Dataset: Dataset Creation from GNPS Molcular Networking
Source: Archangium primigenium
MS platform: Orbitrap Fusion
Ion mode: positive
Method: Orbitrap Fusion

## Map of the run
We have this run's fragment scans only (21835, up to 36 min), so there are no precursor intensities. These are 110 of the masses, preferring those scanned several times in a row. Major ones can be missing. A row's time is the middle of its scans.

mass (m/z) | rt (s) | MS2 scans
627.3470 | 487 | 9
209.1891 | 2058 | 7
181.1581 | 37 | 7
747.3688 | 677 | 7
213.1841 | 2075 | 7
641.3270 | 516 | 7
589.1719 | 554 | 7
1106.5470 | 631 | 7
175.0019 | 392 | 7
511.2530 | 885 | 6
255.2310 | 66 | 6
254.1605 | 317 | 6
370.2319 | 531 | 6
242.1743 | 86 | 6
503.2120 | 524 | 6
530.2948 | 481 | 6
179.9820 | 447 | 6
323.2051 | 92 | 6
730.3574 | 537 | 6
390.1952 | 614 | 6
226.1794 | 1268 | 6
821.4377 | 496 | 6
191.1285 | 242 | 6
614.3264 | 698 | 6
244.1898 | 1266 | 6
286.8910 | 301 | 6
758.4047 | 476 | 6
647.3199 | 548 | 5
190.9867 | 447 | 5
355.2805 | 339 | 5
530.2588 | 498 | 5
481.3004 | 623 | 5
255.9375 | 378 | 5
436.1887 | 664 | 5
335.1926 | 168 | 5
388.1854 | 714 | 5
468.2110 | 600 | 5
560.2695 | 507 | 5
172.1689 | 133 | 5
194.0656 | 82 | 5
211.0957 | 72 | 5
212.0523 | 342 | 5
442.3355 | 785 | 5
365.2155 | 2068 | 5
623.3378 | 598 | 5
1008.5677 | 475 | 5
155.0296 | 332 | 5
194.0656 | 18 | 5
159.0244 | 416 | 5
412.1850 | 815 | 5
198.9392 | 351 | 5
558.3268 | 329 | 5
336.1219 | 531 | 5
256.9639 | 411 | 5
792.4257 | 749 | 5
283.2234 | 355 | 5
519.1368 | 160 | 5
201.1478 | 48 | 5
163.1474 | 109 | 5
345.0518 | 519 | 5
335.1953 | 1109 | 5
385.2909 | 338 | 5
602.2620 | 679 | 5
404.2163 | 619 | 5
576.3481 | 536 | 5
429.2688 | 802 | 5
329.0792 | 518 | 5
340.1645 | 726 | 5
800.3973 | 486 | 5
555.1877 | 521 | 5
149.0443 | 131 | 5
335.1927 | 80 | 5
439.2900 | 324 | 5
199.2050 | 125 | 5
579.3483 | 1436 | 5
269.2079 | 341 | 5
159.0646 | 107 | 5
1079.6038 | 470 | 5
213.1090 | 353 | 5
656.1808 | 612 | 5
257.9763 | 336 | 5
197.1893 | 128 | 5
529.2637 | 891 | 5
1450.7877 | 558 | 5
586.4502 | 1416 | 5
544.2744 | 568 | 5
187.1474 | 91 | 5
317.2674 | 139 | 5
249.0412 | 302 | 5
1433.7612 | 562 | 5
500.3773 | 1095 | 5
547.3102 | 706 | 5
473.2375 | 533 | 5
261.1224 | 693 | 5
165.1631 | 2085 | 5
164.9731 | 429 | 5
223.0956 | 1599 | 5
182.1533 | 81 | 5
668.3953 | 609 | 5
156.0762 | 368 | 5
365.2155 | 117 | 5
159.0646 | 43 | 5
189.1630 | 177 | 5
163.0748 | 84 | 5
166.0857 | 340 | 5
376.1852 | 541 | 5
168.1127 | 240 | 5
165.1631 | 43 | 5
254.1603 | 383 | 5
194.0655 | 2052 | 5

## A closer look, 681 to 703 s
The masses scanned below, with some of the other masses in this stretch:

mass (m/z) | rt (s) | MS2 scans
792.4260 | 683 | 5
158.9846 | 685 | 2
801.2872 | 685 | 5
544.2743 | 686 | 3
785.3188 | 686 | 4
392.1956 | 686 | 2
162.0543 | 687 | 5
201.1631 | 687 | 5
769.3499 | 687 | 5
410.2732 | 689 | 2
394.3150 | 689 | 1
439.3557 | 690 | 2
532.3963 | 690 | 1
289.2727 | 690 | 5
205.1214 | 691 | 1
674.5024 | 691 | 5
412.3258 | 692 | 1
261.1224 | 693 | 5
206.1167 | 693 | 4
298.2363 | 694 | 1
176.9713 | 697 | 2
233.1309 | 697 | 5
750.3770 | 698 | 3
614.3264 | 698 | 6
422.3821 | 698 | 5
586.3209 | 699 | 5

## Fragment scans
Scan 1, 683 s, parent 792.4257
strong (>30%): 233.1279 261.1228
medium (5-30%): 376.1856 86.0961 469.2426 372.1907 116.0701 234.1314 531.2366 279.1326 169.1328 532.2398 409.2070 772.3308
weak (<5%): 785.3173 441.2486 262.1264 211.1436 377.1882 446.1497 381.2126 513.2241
Low-mass fragments fit 169.1328 C9H17N2O+, 116.0701 C5H10NO2+, 86.0961 C5H12N+. Often a marker: 86.0961 (leucine or isoleucine immonium); isomers are possible. No confident formula. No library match.

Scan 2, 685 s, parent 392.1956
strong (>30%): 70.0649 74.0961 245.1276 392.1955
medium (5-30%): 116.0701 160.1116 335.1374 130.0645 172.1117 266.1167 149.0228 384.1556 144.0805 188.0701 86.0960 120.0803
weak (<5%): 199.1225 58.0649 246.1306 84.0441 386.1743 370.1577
Likely formula C23H25N3O3 ([M+H]+, ion C23H26N3O3+). Confidence 0.85.
Annotated peaks: 392.1955 C23H26N3O3+ precursor; 335.1374 C20H19N2O3+ (C3H7N lost); 266.1167 C17H16NO2+; 245.1276 C14H17N2O2+; 199.1225 C13H15N2+; 188.0701 C11H10NO2+; 172.1117 C12H14N+; 160.1116 C11H14N+; 149.0228 C8H5O3+; 144.0805 C10H10N+; 130.0645 C9H8N+; 120.0803 C8H10N+; 116.0701 C5H10NO2+; 86.0960 C5H12N+; 84.0441 C4H6NO+; 74.0961 C4H12N+; 70.0649 C4H8N+; 58.0649 C3H8N+

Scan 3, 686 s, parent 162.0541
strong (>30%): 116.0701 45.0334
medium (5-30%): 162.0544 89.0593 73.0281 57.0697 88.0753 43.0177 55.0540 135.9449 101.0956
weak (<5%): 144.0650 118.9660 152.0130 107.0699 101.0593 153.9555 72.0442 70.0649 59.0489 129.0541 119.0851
Tentative composition C9H8NO2+. Some main peaks are unassigned, so the spectrum may be mixed.

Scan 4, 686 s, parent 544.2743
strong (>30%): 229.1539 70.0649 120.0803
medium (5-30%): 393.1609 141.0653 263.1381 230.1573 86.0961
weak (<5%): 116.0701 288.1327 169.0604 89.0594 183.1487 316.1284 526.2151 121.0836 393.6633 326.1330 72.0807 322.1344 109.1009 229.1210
Likely formula C27H37N5O7 ([M+H]+, ion C27H38N5O7+). Confidence 0.87.
Annotated peaks: 288.1327 C15H18N3O3+; 263.1381 C14H19N2O3+; 229.1539 C11H21N2O3+; 169.0604 C7H9N2O3+; 141.0653 C6H9N2O2+; 120.0803 C8H10N+; 116.0701 C5H10NO2+; 86.0961 C5H12N+; 70.0649 C4H8N+

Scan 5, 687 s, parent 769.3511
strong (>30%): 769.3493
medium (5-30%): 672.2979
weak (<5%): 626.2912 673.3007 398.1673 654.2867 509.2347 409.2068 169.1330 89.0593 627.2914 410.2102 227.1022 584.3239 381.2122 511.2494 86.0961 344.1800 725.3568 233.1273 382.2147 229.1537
Likely formula C39H50N6O9 ([M+Na]+, ion C39H50N6NaO9+). Confidence 0.77.
Annotated peaks: 769.3493 C39H50N6NaO9+ precursor; 672.2979 C34H43N5NaO8+ (C5H7NO lost); 654.2867 C34H41N5NaO7+; 626.2912 C33H41N5NaO6+; 409.2068 C19H29N4O6+; 398.1673 C19H25N3NaO5+; 381.2122 C18H29N4O5+; 169.1330 C9H17N2O+; 86.0961 C5H12N+

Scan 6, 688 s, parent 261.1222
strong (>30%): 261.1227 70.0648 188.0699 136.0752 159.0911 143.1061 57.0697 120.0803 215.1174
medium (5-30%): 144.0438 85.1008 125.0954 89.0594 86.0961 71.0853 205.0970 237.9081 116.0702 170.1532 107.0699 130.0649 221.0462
Composition C14H17N2O3+; not identified further. Confidence 1.00.
Annotated peaks: 261.1227 C14H17N2O3+ precursor; 215.1174 C13H15N2O+ (CH2O2 lost); 205.0970 C11H13N2O2+ (C3H4O lost); 188.0699 C11H10NO2+ (C3H7NO lost); 159.0911 C10H11N2+; 144.0438 C9H6NO+; 136.0752 C8H10NO+; 130.0649 C9H8N+; 125.0954 C8H13O+; 120.0803 C8H10N+; 116.0702 C5H10NO2+; 107.0699 C4H11O3+; 86.0961 C5H12N+; 85.1008 C6H13+; 71.0853 C5H11+; 70.0648 C4H8N+; 57.0697 C4H9+

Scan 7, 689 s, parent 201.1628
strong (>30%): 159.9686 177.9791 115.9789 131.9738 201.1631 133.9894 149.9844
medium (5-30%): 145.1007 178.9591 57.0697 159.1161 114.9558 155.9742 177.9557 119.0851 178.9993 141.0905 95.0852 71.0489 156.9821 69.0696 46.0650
Tentative composition C15H21+. Some main peaks are unassigned, so the spectrum may be mixed.

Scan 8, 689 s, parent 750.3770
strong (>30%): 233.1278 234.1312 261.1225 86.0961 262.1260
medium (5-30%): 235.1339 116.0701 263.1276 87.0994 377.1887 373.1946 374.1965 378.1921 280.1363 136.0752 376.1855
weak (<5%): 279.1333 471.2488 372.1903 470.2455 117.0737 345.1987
Low-mass fragments fit 136.0752 C8H10NO+, 116.0701 C5H10NO2+, 86.0961 C5H12N+. Often a marker: 86.0961 (leucine or isoleucine immonium); isomers are possible. No confident formula. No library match.

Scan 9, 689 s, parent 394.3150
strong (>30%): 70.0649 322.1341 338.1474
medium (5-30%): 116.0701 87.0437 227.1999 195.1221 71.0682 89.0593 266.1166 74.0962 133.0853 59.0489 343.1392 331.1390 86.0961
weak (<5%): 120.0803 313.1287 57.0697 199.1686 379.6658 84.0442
Tentative composition C20H44NO6+. Another ion of the same compound would help confirm this. Confidence 0.85.
Annotated peaks: 199.1686 C12H23O2+; 195.1221 C8H19O5+; 133.0853 C6H13O3+; 120.0803 C8H10N+; 116.0701 C5H10NO2+; 89.0593 C4H9O2+; 87.0437 C4H7O2+; 86.0961 C5H12N+; 84.0442 C4H6NO+; 74.0962 C4H12N+; 70.0649 C4H8N+; 59.0489 C3H7O+; 57.0697 C4H9+

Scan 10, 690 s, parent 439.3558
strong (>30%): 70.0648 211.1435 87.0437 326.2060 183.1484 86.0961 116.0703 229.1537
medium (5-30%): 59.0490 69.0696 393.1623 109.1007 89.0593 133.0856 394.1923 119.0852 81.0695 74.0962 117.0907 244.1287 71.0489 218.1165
Low-mass fragments fit 133.0856 C6H13O3+, 119.0852 C9H11+, 117.0907 C6H13O2+, 116.0703 C5H10NO2+, 109.1007 C8H13+, 89.0593 C4H9O2+, 87.0437 C4H7O2+, 86.0961 C5H12N+, 81.0695 C6H9+, 74.0962 C4H12N+, 71.0489 C4H7O+, 70.0648 C4H8N+, 69.0696 C5H9+, 59.0490 C3H7O+. Often a marker: 86.0961 (leucine or isoleucine immonium), 70.0648 (proline immonium); isomers are possible. No confident formula. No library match.

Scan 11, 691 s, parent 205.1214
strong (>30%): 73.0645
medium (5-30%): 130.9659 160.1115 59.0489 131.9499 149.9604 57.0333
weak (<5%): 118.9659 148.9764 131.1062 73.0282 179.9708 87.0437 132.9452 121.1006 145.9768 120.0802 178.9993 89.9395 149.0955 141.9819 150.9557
Likely formula C13H16O2 ([M+H]+, ion C13H17O2+). Confidence 0.78.
Annotated peaks: 73.0645 C4H9O+; 59.0489 C3H7O+; 57.0333 C3H5O+
Possible structures for C13H16O2 [M+H]+ (probability): 4-methyl-2-[(E)-2-phenylethenyl]-1,3-dioxane, CC1CCOC(C=Cc2ccccc2)O1 0.29; 2-phenylmethoxyhex-4-en-3-one, CC=CC(=O)C(C)OCc1ccccc1 0.05; 2-ethenyl-3-(1-phenylmethoxyethyl)oxirane, C=CC1OC1C(C)OCc1ccccc1 0.04; none of these 0.62

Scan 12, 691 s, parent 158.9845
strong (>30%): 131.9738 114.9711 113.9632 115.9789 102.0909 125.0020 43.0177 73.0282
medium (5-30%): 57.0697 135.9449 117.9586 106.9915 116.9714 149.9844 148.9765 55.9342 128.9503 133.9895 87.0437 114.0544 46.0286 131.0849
Likely iron adduct ion: FeC3H7N2O2+. Confidence 0.97.

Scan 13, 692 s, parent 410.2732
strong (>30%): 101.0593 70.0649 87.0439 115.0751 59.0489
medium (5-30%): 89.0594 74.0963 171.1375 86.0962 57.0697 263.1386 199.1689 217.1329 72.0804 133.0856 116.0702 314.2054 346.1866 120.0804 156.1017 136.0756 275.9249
Ranked ion formulas (unconfirmed): C19H40NO8+ 0.75. If C19H40NO8+: assigned product ions: 199.1689 C12H23O2+, 171.1375 C10H19O2+, 156.1017 C8H14NO2+, 133.0856 C6H13O3+, 115.0751 C6H11O2+, 101.0593 C5H9O2+, 89.0594 C4H9O2+, 87.0439 C4H7O2+, 59.0489 C3H7O+, 57.0697 C4H9+. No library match.

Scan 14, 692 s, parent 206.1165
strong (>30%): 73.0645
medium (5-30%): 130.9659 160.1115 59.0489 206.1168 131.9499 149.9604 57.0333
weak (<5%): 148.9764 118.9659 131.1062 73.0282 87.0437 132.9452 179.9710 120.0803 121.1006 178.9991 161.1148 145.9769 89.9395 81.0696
Likely formula C12H15NO2 ([M+H]+, ion C12H16NO2+). Confidence 0.86.
Annotated peaks: 206.1168 C12H16NO2+ precursor; 160.1115 C11H14N+ (CH2O2 lost); 73.0645 C4H9O+; 73.0282 C3H5O2+; 59.0489 C3H7O+; 57.0333 C3H5O+

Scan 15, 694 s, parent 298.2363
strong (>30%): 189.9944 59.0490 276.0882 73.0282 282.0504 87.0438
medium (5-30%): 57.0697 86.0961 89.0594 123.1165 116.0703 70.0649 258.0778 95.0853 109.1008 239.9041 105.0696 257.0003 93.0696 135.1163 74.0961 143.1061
Composition C17H32NO3+; not identified further. Confidence 0.97.
Annotated peaks: 143.1061 C8H15O2+; 135.1163 C10H15+; 123.1165 C9H15+; 109.1008 C8H13+; 105.0696 C8H9+; 95.0853 C7H11+; 93.0696 C7H9+; 87.0438 C4H7O2+; 73.0282 C3H5O2+; 59.0490 C3H7O+; 57.0697 C4H9+

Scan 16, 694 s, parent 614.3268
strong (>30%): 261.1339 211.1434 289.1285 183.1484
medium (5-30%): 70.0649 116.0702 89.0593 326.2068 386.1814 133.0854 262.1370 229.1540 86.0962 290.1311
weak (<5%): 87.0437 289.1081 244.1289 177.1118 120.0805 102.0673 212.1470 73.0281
Tentative composition C30H44N7O7+. Confidence 0.57.
Annotated peaks: 386.1814 C19H24N5O4+; 289.1285 C14H17N4O3+; 261.1339 C13H17N4O2+; 229.1540 C11H21N2O3+; 211.1434 C11H19N2O2+; 183.1484 C10H19N2O+; 116.0702 C5H10NO2+; 87.0437 C4H7O2+; 86.0962 C5H12N+; 70.0649 C4H8N+

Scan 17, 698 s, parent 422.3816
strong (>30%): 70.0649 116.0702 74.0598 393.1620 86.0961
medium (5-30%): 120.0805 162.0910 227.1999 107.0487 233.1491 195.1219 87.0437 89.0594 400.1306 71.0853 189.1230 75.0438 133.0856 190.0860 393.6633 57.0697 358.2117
Low-mass fragments fit 133.0856 C6H13O3+, 120.0805 C8H10N+, 116.0702 C5H10NO2+, 107.0487 C7H7O+, 89.0594 C4H9O2+, 87.0437 C4H7O2+, 86.0961 C5H12N+, 75.0438 C3H7O2+, 74.0598 C3H8NO+, 71.0853 C5H11+, 70.0649 C4H8N+, 57.0697 C4H9+. Often a marker: 133.0856 (polyethylene glycol unit), 120.0805 (phenylalanine immonium), 89.0594 (polyethylene glycol unit); isomers are possible. No confident formula. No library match.

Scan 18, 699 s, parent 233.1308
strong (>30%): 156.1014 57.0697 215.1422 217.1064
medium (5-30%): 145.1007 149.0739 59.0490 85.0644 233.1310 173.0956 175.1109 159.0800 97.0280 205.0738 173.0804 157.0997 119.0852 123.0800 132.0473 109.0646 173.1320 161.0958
Tentative composition C10H21N2O2S+. Confidence 0.75.
Annotated peaks: 233.1310 C10H21N2O2S+ precursor; 156.1014 C8H14NO2+ (C2H7NS lost); 149.0739 C5H13N2OS+ (C5H8O lost); 132.0473 C5H10NOS+; 123.0800 C8H11O+; 119.0852 C9H11+; 109.0646 C7H9O+; 97.0280 C5H5O2+; 85.0644 C5H9O+; 59.0490 C3H7O+; 57.0697 C4H9+

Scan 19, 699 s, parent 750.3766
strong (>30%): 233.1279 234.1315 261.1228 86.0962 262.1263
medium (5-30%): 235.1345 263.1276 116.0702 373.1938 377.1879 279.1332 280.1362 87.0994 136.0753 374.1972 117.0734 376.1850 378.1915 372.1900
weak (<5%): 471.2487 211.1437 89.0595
Low-mass fragments fit 136.0753 C8H10NO+, 116.0702 C5H10NO2+, 86.0962 C5H12N+. Often a marker: 86.0962 (leucine or isoleucine immonium); isomers are possible. No confident formula. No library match.

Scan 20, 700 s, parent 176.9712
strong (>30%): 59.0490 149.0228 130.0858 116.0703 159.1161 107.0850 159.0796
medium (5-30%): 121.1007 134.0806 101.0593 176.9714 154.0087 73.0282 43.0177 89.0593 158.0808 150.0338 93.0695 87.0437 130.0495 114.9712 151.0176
No confident formula. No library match.

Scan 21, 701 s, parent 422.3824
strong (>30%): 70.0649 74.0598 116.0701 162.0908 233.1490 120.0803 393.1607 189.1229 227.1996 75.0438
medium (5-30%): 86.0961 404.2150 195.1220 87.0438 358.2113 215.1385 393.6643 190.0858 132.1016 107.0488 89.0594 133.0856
Tentative composition C23H52NO5+. The call may need more than this one scan. Confidence 0.58.
Annotated peaks: 227.1996 C14H27O2+; 195.1220 C8H19O5+; 107.0488 C7H7O+; 87.0438 C4H7O2+; 75.0438 C3H7O2+

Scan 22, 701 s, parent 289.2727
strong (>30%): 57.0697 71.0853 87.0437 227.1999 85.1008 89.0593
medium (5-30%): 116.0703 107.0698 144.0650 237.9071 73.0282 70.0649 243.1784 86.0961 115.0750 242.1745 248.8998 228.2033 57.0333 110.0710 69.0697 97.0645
Low-mass fragments fit 107.0698 C4H11O3+, 89.0593 C4H9O2+, 87.0437 C4H7O2+, 86.0961 C5H12N+, 85.1008 C6H13+, 73.0282 C3H5O2+, 71.0853 C5H11+, 70.0649 C4H8N+, 69.0697 C5H9+, 57.0697 C4H9+, 57.0333 C3H5O+. Often a marker: 89.0593 (polyethylene glycol unit), 70.0649 (proline immonium); isomers are possible. No confident formula. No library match.

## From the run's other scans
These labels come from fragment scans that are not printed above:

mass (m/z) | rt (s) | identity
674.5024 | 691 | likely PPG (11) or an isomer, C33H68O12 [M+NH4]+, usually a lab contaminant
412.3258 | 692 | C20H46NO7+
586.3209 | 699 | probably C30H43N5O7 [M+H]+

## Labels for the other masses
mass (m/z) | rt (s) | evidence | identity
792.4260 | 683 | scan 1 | no label
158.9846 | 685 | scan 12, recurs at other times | probably an iron adduct ion (perhaps background, or a peak's tail)
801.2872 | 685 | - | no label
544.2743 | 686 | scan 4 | probably C27H37N5O7 [M+H]+
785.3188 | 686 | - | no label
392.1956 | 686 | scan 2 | probably C23H25N3O3 [M+H]+
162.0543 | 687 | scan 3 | tentatively C9H8NO2+ (the spectrum may be mixed)
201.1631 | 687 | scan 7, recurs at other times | tentatively C15H21+ (the spectrum may be mixed) (perhaps background, or a peak's tail)
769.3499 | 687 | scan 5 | probably C39H50N6O9 [M+Na]+
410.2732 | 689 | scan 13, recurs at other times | no label (perhaps background, or a peak's tail)
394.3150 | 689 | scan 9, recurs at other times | tentatively C20H44NO6+ (perhaps background, or a peak's tail)
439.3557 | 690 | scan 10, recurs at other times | no label (perhaps background, or a peak's tail)
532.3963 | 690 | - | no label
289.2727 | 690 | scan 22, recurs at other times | no label (perhaps background, or a peak's tail)
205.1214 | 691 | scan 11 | probably C13H16O2 [M+H]+
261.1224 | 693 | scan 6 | C14H17N2O3+
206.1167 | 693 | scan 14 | probably C12H15NO2 [M+H]+
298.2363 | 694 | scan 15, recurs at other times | C17H32NO3+ (perhaps background, or a peak's tail)
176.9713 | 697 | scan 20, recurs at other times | no label (perhaps background, or a peak's tail)
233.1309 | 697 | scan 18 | tentatively C10H21N2O2S+
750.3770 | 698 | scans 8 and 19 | no label
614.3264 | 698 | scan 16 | tentatively C30H44N7O7+
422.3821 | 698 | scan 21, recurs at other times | tentatively C23H52NO5+ (perhaps background, or a peak's tail)